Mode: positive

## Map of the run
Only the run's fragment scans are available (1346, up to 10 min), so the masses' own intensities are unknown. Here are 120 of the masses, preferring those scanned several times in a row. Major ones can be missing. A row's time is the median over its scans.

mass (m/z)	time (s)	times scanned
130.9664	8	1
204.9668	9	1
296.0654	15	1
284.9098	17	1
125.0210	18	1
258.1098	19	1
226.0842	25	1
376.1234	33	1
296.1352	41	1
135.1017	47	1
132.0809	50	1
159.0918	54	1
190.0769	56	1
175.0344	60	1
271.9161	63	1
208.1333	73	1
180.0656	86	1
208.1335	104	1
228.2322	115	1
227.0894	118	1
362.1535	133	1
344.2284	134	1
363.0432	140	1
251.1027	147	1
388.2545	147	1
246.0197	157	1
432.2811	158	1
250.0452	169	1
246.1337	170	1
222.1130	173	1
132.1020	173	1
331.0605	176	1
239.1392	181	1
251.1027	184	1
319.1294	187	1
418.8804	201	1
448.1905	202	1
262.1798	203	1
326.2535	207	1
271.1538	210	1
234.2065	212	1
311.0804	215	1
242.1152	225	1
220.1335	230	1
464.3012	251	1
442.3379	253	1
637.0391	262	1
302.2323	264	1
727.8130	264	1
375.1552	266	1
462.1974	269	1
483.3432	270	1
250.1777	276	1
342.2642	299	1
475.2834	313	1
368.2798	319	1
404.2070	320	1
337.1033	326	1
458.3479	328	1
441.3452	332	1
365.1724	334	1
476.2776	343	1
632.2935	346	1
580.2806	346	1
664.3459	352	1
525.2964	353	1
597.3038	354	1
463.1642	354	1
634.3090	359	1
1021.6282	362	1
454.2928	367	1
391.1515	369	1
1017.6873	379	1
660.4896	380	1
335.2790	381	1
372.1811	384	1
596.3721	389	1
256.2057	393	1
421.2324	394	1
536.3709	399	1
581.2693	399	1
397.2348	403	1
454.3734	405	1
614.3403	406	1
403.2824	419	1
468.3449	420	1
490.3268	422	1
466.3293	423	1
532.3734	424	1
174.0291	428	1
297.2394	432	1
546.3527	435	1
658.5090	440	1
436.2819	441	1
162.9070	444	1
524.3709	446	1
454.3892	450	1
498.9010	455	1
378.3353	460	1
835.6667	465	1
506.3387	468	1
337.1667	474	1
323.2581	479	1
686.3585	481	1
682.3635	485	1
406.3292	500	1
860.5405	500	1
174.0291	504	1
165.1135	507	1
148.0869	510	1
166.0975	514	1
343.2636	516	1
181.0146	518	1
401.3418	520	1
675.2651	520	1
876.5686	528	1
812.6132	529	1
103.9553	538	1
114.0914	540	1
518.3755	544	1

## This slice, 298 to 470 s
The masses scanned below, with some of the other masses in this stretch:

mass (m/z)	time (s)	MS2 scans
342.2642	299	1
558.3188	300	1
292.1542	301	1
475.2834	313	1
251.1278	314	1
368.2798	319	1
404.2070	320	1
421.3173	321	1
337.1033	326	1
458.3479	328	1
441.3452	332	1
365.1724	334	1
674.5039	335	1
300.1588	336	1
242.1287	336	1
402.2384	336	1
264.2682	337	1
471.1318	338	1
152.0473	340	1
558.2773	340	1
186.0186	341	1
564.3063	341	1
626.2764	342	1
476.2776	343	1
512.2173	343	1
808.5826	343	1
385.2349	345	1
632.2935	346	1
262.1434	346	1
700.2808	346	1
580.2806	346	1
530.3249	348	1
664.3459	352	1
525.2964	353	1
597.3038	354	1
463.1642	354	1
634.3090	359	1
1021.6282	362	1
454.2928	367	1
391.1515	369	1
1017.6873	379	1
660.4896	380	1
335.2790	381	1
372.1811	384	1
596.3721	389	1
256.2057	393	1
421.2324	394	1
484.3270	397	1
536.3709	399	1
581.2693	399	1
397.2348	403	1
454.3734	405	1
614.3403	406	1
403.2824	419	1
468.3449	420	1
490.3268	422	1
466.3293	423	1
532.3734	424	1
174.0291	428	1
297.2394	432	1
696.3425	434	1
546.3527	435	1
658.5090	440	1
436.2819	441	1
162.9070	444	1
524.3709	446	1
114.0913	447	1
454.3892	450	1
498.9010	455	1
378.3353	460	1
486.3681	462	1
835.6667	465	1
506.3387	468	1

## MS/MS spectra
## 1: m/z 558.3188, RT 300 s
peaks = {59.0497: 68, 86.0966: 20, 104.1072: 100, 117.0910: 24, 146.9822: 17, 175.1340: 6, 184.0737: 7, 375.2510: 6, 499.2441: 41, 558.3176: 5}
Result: C26H50NNaO8P+; most likely C26H50NO8P as [M+Na]+. No structure assigned. Likely class: Glycerophospholipids. A better scan would help confirm this.
Assigned peaks:
59.0497 C3H7O+
86.0966 C5H12N+
104.1072 C5H14NO+
117.0910 C6H13O2+
146.9822 C2H5NaO4P+
175.1340 C9H19O3+
375.2510 C21H36NaO4+ loss of C5H14NO4P
499.2441 C23H41NaO8P+ loss of C3H9N
558.3176 C26H50NNaO8P+ (precursor)

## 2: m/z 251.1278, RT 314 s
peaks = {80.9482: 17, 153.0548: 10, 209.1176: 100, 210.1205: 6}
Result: Composition C14H19O4+; not identified further.
Structure candidates, most likely first:
0.12 CCCCCc1oc(CCC(=O)O)c(C(=O)O)c1C as [M+H-H2O]+
0.10 (7-methoxy-2,2-dimethyl-3,4-dihydrochromen-6-yl) acetate, COc1cc2c(cc1OC(C)=O)CCC(C)(C)O2 as [M+H]+
0.78 other
Assigned peaks:
153.0548 C8H9O3+ loss of C6H10O
209.1176 C12H17O3+ loss of C2H2O

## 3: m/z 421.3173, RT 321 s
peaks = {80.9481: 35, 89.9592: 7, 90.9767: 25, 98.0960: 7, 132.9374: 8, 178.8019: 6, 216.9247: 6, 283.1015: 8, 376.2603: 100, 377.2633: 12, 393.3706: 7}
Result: Neutral losses: C2H7N to 376.2603. By mass alone: 98.0960 C6H12N+. Formula: undetermined. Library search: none.

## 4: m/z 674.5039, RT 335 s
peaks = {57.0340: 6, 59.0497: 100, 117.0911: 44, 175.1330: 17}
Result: Likely PPG (11), CC(O)COC(C)COC(C)COC(C)COC(C)COC(C)COC(C)COC(C)COC(C)COC(C)COC(C)CO (C33H68O12, [M+NH4]+). Likely class: Organooxygen compounds.
Structure candidates for C33H68O12 [M+NH4]+, most likely first:
0.83 PPG (11), CC(O)COC(C)COC(C)COC(C)COC(C)COC(C)COC(C)COC(C)COC(C)COC(C)COC(C)CO
0.17 other
Assigned peaks:
57.0340 C3H5O+
59.0497 C3H7O+
117.0911 C6H13O2+
175.1330 C9H19O3+

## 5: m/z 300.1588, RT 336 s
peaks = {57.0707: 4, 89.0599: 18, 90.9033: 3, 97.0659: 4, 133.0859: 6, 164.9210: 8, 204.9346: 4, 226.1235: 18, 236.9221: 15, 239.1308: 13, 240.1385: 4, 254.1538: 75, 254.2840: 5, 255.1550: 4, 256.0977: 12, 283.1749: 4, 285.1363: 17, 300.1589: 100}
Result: Tentative composition C18H22NO3+. A better scan would help confirm this.
Assigned peaks:
57.0707 C4H9+
226.1235 C15H16NO+ loss of C3H6O2
239.1308 C16H17NO+•
240.1385 C16H18NO+ loss of C2H4O2
254.1538 C17H20NO+ loss of CH2O2
256.0977 C15H14NO3+ loss of C3H8
285.1363 C17H19NO3+•
300.1589 C18H22NO3+ (precursor)

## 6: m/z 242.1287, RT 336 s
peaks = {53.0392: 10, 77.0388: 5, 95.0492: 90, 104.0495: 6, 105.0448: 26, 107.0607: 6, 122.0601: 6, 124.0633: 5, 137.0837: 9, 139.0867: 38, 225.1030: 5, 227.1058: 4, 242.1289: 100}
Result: C14H16N3O+; most likely C14H15N3O as [M+H]+. No structure assigned.
Structure candidates for C14H15N3O [M+H]+, most likely first:
0.46 2-methoxy-5-methyl-4-phenyldiazenylaniline, COc1cc(N=Nc2ccccc2)c(C)cc1N
0.09 5-methoxy-2-methyl-4-phenyldiazenylaniline, COc1cc(N)c(C)cc1N=Nc1ccccc1
0.04 5-methoxy-2-methyl-3-phenyldiazenylaniline, COc1cc(N)c(C)c(N=Nc2ccccc2)c1
0.41 other
Assigned peaks:
53.0392 C4H5+ loss of C10H11N3O
77.0388 C6H5+ loss of C8H11N3O
95.0492 C6H7O+ loss of C8H9N3
104.0495 C7H6N+ loss of C7H10N2O
105.0448 C6H5N2+ loss of C8H11NO
107.0607 C6H7N2+ loss of C8H9NO
122.0601 C7H8NO+ loss of C7H8N2
139.0867 C7H11N2O+ loss of C7H5N
225.1030 C14H13N2O+ loss of NH3
242.1289 C14H16N3O+ (precursor)

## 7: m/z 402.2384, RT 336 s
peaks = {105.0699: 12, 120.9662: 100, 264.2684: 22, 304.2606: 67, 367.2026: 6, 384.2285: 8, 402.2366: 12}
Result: Composition C18H38NNaO5P+; not identified further.

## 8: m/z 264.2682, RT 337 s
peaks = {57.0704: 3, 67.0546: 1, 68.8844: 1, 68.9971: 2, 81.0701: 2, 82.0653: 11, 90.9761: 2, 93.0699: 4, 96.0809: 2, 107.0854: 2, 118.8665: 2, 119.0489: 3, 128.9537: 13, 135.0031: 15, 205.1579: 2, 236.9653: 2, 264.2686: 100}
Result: Tentative composition C18H34N+. A better scan would help confirm this.

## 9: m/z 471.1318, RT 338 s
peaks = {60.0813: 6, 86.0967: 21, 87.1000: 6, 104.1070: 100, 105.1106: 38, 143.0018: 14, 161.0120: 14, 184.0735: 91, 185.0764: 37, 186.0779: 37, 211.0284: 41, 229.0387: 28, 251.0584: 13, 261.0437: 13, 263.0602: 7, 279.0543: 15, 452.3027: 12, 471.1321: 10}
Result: By mass alone: 104.1070 C5H14NO+, 86.0967 C5H12N+, 60.0813 C3H10N+. Formula: undetermined. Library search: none.

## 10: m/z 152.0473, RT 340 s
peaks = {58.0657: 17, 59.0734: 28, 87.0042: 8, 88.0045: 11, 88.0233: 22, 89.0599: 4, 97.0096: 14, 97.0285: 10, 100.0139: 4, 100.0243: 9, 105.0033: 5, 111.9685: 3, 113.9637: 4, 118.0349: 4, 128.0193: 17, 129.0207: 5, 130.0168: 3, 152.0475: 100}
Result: Tentative composition C6H11KNO+. This ion alone may not settle the call.

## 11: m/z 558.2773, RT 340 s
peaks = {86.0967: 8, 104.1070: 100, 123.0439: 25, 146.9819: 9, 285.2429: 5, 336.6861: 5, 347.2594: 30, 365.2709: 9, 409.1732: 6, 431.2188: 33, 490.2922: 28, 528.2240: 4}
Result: By mass alone: 104.1070 C5H14NO+, 86.0967 C5H12N+. Formula: undetermined. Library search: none.

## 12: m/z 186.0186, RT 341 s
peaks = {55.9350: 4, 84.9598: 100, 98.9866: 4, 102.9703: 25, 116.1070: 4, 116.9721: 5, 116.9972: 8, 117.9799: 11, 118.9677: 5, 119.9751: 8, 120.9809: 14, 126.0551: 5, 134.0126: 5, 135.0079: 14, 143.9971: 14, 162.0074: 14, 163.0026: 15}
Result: Likely calcium adduct ion: CaC4H8N3O3+.

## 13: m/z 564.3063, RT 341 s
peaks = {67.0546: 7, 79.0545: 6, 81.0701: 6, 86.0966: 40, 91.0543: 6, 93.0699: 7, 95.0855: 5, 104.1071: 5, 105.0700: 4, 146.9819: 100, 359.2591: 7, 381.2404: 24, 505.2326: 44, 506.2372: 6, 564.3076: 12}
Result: Probably LPC 20:5, C28H48NO7P, as [M+Na]+.
Assigned peaks:
67.0546 C5H7+
79.0545 C6H7+
81.0701 C6H9+
86.0966 C5H12N+
91.0543 C7H7+
93.0699 C7H9+
95.0855 C7H11+
104.1071 C5H14NO+
105.0700 C8H9+
146.9819 C2H5NaO4P+
359.2591 C23H35O3+
505.2326 C25H39NaO7P+ loss of C3H9N
564.3076 C28H48NNaO7P+ (precursor)

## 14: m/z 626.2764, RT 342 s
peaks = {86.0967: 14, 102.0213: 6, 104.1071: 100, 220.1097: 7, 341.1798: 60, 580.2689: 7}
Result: By mass alone: 104.1071 C5H14NO+, 86.0967 C5H12N+. Formula: undetermined. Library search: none.

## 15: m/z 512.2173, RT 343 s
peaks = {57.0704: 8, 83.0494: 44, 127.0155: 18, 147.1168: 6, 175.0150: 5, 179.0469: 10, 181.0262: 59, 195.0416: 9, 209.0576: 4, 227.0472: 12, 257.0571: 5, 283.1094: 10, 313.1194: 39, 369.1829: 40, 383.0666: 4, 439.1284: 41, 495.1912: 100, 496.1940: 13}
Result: Neutral losses: NH3 to 495.1912. Ranked ion formulas (unconfirmed): C21H40NO9P2+, score 0.88. Assuming C21H40NO9P2+: assigned ions: 495.1912 C21H37O9P2+, 439.1284 C17H29O9P2+, 383.0666 C13H21O9P2+, 369.1829 C19H30O5P+, 313.1194 C15H22O5P+, 283.1094 C14H20O4P+, 257.0571 C11H14O5P+, 227.0472 C10H12O4P+, 209.0576 C7H14O5P+, 195.0416 C6H12O5P+, 181.0262 C5H10O5P+, 179.0469 C6H12O4P+, 175.0150 C6H8O4P+, 147.1168 C11H15+, 127.0155 C2H8O4P+, 83.0494 C5H7O+, 57.0704 C4H9+. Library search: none.

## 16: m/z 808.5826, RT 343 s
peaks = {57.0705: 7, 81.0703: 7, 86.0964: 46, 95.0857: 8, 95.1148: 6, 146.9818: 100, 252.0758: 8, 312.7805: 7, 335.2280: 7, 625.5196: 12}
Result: C44H84NNaO8P+; most likely C44H84NO8P as [M+Na]+. No structure assigned. Likely class: Glycerophospholipids.
Assigned peaks:
57.0705 C4H9+
81.0703 C6H9+
86.0964 C5H12N+
95.0857 C7H11+
146.9818 C2H5NaO4P+
252.0758 C10H16NNaO3P+

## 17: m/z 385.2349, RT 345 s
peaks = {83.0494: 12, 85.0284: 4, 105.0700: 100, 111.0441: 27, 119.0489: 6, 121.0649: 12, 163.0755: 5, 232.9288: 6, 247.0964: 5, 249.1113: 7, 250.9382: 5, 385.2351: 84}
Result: Tentative composition C22H34NaO4+. A better scan would help confirm this.
Assigned peaks:
83.0494 C5H7O+
85.0284 C4H5O2+
105.0700 C8H9+
111.0441 C6H7O2+
119.0489 C8H7O+
121.0649 C8H9O+
163.0755 C10H11O2+
249.1113 C14H17O4+ loss of C8H17Na
385.2351 C22H34NaO4+ (precursor)

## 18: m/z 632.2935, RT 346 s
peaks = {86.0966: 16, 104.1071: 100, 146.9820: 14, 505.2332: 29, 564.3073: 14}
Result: By mass alone: 104.1071 C5H14NO+, 86.0966 C5H12N+. Formula: undetermined. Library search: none.

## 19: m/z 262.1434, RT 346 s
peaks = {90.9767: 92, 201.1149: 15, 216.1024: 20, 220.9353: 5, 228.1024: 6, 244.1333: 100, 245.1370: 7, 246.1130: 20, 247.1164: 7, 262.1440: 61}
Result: C15H20NO3+; most likely C15H19NO3 as [M+H]+. No structure assigned.
Structure candidates for C15H19NO3 [M+H]+, most likely first:
0.36 CCN(CC)c1ccc2c(C)c(CO)c(=O)oc2c1
0.64 other
Assigned peaks:
201.1149 C13H15NO+•
216.1024 C13H14NO2+ loss of C2H6O
228.1024 C14H14NO2+
244.1333 C15H18NO2+ loss of H2O
246.1130 C14H16NO3+ loss of CH4
262.1440 C15H20NO3+ (precursor)

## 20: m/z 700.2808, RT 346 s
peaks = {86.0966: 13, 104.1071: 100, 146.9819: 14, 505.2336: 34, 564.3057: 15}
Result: By mass alone: 104.1071 C5H14NO+, 86.0966 C5H12N+. Formula: undetermined. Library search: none.

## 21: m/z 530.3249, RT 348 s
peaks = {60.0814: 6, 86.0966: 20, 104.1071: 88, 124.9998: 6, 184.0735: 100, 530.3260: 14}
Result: C27H49NO7P+; most likely C27H48NO7P as [M+H]+. No structure assigned. Likely class: Glycerophospholipids.
Assigned peaks:
60.0814 C3H10N+
86.0966 C5H12N+
104.1071 C5H14NO+
124.9998 C2H6O4P+
184.0735 C5H15NO4P+
530.3260 C27H49NO7P+ (precursor)

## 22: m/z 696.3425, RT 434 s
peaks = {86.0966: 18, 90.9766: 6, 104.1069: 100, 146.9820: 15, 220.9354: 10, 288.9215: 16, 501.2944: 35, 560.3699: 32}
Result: By mass alone: 104.1069 C5H14NO+, 86.0966 C5H12N+. Formula: undetermined. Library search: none.

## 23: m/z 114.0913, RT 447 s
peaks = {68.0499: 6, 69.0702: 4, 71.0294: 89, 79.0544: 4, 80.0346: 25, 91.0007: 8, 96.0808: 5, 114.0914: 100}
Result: Composition C6H12NO+; not identified further.

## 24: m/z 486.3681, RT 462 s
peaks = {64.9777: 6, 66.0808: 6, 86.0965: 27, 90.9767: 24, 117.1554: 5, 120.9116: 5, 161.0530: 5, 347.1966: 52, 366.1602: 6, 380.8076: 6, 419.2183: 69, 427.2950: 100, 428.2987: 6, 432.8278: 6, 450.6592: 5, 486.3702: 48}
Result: Composition C25H54NNaO4P+; not identified further. This ion alone may not settle the call.

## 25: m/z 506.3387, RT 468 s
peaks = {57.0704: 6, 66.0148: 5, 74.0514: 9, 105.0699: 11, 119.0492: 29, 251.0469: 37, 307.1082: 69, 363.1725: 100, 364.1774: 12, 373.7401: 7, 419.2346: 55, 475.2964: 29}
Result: Tentative composition C29H46NO6+. What was isolated is the M+2 isotope of that ion.

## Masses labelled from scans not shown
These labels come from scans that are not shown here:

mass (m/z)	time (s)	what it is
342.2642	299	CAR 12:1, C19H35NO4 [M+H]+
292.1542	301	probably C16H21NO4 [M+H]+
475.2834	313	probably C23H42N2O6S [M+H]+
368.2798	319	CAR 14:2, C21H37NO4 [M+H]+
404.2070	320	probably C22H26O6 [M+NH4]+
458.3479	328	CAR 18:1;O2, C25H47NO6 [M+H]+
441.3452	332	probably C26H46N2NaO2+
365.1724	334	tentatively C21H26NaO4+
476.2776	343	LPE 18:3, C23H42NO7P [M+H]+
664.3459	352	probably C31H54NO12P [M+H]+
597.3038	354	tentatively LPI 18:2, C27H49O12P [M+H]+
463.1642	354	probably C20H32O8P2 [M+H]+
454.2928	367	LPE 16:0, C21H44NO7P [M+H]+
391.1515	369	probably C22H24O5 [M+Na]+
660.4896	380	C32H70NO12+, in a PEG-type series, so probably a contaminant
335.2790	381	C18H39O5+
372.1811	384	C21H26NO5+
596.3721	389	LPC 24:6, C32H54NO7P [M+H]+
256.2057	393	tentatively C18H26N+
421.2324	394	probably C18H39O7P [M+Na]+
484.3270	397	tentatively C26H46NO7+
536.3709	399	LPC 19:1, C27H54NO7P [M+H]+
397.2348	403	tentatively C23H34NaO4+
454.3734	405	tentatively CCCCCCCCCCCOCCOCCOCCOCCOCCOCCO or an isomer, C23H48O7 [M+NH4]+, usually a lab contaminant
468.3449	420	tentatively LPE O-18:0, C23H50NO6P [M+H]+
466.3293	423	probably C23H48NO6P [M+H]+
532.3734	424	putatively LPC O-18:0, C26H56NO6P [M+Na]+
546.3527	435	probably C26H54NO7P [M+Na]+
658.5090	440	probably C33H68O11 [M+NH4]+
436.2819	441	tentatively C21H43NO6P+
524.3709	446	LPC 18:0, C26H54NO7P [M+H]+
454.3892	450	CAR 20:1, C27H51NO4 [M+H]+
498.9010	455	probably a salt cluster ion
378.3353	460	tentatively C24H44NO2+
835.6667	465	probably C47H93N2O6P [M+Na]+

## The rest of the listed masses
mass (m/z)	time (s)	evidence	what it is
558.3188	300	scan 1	probably C26H50NO8P [M+Na]+
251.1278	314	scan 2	C14H19O4+
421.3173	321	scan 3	unknown
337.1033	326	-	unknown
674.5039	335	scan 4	likely PPG (11), C33H68O12 [M+NH4]+, usually a lab contaminant
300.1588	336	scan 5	tentatively C18H22NO3+
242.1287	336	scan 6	probably C14H15N3O [M+H]+
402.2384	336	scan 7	probably C18H38NNaO5P+
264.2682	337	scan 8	tentatively C18H34N+
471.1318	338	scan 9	unknown
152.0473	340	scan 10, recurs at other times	tentatively C6H11KNO+ (perhaps background, or a peak's tail)
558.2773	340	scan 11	unknown
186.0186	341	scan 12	probably a calcium adduct ion
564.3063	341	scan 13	likely LPC 20:5, C28H48NO7P [M+Na]+
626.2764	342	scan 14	unknown
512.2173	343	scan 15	unknown
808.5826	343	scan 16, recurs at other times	probably C44H84NO8P [M+Na]+ (perhaps background, or a peak's tail)
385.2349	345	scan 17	tentatively C22H34NaO4+
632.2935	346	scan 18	unknown
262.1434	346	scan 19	probably C15H19NO3 [M+H]+
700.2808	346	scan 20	unknown
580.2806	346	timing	probably [M+K]+ of the molecule that gives 564.3063 (likely LPC 20:5)
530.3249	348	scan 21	probably C27H48NO7P [M+H]+
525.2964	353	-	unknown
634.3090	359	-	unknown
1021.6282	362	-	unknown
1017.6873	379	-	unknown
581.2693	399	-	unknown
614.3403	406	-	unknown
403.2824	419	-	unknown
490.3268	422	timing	probably [M+Na]+ of the molecule that gives 468.3449 (tentatively LPE O-18:0)
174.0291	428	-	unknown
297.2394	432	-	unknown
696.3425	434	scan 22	unknown
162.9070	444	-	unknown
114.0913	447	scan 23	probably C6H12NO+
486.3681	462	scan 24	probably C25H54NNaO4P+
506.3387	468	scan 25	perhaps an isotope peak of C29H46NO6+

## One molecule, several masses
- At 341 s, 2 masses probably come from one molecule, likely LPC 20:5 (C28H48NO7P): 564.3063 [M+Na]+ and 580.2806 [M+K]+.
- At 420 s, 2 masses probably come from one molecule, tentatively LPE O-18:0 (C23H50NO6P): 468.3449 [M+H]+ and 490.3268 [M+Na]+.